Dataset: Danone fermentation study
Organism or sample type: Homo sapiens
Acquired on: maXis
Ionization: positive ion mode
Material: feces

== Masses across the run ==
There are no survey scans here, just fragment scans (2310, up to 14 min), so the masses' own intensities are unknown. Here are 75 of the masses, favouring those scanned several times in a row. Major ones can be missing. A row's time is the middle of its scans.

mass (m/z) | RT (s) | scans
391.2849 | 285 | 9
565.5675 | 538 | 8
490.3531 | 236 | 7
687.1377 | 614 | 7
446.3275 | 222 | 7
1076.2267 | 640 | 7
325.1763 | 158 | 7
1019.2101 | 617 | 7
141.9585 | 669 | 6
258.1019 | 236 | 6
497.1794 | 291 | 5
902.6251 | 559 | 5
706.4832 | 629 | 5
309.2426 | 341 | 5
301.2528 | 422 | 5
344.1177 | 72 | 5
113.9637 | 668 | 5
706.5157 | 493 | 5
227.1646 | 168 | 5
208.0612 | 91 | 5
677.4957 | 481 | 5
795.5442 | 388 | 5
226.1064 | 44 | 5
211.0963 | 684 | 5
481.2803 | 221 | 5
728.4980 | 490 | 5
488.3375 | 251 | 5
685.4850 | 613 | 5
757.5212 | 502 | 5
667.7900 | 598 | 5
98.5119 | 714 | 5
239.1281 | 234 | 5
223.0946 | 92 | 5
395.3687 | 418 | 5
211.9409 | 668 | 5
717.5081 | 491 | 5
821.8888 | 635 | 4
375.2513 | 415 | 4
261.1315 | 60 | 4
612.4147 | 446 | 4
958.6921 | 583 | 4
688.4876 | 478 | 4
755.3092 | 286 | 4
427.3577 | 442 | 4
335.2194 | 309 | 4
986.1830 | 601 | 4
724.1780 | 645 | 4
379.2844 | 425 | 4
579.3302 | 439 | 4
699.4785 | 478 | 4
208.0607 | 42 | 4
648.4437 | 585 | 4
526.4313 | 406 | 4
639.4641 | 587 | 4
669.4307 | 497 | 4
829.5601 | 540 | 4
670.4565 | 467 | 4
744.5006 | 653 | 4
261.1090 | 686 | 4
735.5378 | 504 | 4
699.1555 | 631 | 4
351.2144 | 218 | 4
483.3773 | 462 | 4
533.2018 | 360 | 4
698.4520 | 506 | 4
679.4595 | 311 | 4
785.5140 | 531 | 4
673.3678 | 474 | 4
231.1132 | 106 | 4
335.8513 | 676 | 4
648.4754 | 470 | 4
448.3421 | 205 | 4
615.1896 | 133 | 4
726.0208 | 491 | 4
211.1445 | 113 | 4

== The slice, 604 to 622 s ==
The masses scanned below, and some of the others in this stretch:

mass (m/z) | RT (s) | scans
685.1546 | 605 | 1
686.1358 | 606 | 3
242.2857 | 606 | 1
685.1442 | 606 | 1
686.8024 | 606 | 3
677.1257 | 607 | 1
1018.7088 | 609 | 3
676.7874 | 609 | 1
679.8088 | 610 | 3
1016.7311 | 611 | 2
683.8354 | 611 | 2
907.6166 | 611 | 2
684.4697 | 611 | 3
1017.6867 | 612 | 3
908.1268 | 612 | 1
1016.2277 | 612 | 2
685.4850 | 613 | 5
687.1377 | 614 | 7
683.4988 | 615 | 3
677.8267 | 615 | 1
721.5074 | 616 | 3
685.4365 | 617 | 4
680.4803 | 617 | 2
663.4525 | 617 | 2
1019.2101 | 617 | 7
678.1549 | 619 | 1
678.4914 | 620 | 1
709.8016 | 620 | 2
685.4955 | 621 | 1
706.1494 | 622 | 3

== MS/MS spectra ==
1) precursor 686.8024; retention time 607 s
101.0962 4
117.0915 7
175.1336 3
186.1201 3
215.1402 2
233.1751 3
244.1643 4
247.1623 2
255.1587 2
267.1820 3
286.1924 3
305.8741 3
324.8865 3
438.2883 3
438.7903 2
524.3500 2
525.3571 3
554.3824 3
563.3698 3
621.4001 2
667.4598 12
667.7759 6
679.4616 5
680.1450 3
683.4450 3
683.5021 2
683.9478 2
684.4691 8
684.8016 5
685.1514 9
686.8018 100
Low-mass fragments fit 117.0915 C6H13O2+, 101.0962 C6H13O+. Formula: undetermined. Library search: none.

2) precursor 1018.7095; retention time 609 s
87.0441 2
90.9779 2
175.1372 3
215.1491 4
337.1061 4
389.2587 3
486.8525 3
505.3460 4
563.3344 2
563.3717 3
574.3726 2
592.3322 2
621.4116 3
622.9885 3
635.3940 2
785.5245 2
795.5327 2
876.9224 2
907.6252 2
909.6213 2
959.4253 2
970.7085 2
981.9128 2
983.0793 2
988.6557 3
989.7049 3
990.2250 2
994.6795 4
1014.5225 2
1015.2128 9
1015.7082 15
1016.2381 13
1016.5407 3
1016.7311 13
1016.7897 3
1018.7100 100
Mass differences fit CH4S to 970.7085. Low-mass fragments fit 87.0441 C4H7O2+. Formula: undetermined. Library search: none.

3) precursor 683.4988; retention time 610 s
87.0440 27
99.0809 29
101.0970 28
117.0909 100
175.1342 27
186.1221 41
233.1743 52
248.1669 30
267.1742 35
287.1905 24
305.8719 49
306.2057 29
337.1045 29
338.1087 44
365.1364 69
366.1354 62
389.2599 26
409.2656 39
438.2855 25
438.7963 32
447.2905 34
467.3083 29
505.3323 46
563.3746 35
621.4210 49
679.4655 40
Low-mass fragments fit 117.0909 C6H13O2+, 99.0809 C6H11O+, 87.0440 C4H7O2+. Formula: undetermined. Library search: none.

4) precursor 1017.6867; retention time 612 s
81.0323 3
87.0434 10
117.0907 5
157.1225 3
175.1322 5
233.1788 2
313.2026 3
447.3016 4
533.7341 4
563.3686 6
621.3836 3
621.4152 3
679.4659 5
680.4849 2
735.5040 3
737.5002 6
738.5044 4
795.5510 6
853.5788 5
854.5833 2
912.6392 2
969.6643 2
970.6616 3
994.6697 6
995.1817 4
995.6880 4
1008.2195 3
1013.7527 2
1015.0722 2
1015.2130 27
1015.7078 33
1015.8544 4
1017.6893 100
Low-mass fragments fit 157.1225 C9H17O2+, 117.0907 C6H13O2+. Formula: undetermined. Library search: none.

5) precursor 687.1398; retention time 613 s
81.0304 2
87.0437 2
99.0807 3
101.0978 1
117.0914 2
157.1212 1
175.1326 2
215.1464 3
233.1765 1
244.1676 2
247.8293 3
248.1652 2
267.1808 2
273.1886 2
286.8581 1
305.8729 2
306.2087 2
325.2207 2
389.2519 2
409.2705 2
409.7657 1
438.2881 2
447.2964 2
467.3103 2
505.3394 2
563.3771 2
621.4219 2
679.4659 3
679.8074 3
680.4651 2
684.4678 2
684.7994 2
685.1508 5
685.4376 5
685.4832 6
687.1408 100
Low-mass fragments fit 117.0914 C6H13O2+, 99.0807 C6H11O+, 87.0437 C4H7O2+. Formula: undetermined. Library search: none.

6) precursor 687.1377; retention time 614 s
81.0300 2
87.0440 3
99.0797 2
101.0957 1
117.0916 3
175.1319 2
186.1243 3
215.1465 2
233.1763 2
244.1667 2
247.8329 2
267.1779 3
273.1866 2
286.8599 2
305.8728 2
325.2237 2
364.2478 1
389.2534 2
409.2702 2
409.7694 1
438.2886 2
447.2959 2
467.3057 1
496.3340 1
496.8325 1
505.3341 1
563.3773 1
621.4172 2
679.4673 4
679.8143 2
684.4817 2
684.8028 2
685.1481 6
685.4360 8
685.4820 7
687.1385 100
Low-mass fragments fit 117.0916 C6H13O2+, 101.0957 C6H13O+, 87.0440 C4H7O2+. Formula: undetermined. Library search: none.

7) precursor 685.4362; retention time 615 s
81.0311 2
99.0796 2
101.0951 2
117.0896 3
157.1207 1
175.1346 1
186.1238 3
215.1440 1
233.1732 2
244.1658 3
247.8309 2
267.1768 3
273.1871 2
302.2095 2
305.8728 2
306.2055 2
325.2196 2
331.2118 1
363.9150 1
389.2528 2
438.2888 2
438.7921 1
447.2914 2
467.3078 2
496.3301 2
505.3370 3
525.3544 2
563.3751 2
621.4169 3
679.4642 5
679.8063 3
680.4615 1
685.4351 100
Best ion formula, uncertain: C42H63NaO4P+. Another ion of the same compound would help confirm this.

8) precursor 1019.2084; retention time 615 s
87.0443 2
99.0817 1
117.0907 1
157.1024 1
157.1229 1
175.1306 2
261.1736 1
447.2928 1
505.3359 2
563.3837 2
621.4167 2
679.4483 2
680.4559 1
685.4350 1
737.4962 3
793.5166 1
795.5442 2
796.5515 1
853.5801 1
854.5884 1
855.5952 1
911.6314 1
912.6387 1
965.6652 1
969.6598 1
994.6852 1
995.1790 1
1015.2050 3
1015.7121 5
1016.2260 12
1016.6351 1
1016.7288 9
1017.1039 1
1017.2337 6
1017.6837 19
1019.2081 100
Low-mass fragments fit 157.1229 C9H17O2+, 87.0443 C4H7O2+. Formula: undetermined. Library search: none.

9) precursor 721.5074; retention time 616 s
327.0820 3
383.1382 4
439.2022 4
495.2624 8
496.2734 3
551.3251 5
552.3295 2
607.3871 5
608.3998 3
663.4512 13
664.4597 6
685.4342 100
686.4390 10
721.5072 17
Best ion formula, uncertain: C44H70N2O4P+. Another ion of the same compound would help confirm this. Much of the strong signal is not assigned to this ion.

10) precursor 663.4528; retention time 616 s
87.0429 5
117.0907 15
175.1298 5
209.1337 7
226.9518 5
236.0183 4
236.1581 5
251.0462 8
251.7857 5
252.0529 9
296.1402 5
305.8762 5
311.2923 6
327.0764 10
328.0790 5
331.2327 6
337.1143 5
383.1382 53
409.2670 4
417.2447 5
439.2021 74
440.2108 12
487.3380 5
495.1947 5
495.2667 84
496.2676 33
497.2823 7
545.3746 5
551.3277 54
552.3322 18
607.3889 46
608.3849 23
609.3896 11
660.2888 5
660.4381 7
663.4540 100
Likely Tris(2,4-di-tert-butylphenyl)phosphate, CC(C)(C)c1ccc(OP(=O)(Oc2ccc(C(C)(C)C)cc2C(C)(C)C)Oc2ccc(C(C)(C)C)cc2C(C)(C)C)c(C(C)(C)C)c1 (C42H63O4P, [M+H]+).

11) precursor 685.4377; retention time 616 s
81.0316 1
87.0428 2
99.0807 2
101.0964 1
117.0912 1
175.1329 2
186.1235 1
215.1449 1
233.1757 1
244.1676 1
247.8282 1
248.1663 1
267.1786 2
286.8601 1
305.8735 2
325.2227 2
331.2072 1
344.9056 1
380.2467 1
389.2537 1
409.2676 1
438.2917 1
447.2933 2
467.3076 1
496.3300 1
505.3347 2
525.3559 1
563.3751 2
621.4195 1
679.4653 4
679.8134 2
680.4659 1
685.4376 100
Appears at about the same time as scan 10, and together they fit one molecule, C42H63O4P, as [M+H]+ there and [M+Na]+ here. The ion is then C42H63NaO4P+.

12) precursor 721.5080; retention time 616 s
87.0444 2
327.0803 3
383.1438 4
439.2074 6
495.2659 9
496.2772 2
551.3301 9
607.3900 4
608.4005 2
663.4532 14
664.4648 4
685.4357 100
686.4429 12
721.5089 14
Best ion formula, uncertain: C44H70N2O4P+. Another ion of the same compound would help confirm this. Much of the strong signal is not assigned to this ion.

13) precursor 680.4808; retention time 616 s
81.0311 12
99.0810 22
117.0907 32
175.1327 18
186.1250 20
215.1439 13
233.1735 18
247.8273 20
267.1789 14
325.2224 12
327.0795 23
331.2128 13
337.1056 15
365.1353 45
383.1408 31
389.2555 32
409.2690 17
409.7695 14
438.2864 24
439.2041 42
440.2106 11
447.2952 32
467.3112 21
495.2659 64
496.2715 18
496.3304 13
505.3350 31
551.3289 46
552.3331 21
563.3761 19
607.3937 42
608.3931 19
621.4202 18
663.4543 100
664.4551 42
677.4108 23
Elutes with scan 10, and the two masses fit one molecule, C42H63O4P, as [M+H]+ there and [M+NH4]+ here. Likely Tris(2,4-di-tert-butylphenyl)phosphate, CC(C)(C)c1ccc(OP(=O)(Oc2ccc(C(C)(C)C)cc2C(C)(C)C)Oc2ccc(C(C)(C)C)cc2C(C)(C)C)c(C(C)(C)C)c1 (C42H63O4P, [M+NH4]+).

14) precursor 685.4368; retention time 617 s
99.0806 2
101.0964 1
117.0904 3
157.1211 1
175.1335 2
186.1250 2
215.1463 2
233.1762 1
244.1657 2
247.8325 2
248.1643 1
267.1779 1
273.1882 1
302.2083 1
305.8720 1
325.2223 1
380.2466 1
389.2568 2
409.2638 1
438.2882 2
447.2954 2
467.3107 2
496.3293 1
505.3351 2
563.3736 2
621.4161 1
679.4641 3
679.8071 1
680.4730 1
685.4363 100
Comes out with scan 10, and together they fit one molecule, C42H63O4P, as [M+H]+ there and [M+Na]+ here. So this ion is probably C42H63NaO4P+.

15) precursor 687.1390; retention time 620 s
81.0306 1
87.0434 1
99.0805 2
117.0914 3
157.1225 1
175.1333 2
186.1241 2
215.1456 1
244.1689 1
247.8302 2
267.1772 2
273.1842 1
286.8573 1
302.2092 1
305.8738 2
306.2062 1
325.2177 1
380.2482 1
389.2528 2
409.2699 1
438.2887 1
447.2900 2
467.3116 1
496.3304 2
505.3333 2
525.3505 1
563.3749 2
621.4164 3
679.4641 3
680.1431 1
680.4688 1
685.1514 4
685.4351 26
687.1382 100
Low-mass fragments fit 117.0914 C6H13O2+, 99.0805 C6H11O+. Formula: undetermined. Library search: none.

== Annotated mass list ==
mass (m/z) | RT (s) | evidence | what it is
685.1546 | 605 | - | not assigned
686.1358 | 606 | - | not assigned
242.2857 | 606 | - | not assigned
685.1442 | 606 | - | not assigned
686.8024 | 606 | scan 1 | not assigned
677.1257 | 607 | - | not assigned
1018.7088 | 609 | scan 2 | not assigned
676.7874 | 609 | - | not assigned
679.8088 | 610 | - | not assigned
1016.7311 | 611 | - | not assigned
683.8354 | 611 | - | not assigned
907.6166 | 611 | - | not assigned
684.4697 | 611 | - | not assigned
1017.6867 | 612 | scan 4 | not assigned
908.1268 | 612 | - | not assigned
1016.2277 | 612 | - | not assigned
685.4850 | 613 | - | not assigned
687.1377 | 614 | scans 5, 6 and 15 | not assigned
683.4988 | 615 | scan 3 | not assigned
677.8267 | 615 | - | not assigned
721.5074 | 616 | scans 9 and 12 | tentatively C44H70N2O4P+ (the spectrum may be mixed)
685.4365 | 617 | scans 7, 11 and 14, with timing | probably [M+Na]+ of the molecule that gives 663.4525 (likely Tris(2,4-di-tert-butylphenyl)phosphate), usually a lab contaminant
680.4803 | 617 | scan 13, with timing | probably [M+NH4]+ of the molecule that gives 663.4525 (likely Tris(2,4-di-tert-butylphenyl)phosphate), usually a lab contaminant
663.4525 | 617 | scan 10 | likely Tris(2,4-di-tert-butylphenyl)phosphate, C42H63O4P [M+H]+, usually a lab contaminant
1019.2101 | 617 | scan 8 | not assigned
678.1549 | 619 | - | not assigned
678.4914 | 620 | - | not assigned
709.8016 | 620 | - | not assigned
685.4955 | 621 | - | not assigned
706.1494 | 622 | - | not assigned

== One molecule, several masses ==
- At 617 s, 3 masses probably come from one molecule, likely Tris(2,4-di-tert-butylphenyl)phosphate (C42H63O4P), usually a lab contaminant: 663.4525 [M+H]+, 685.4365 [M+Na]+ and 680.4803 [M+NH4]+.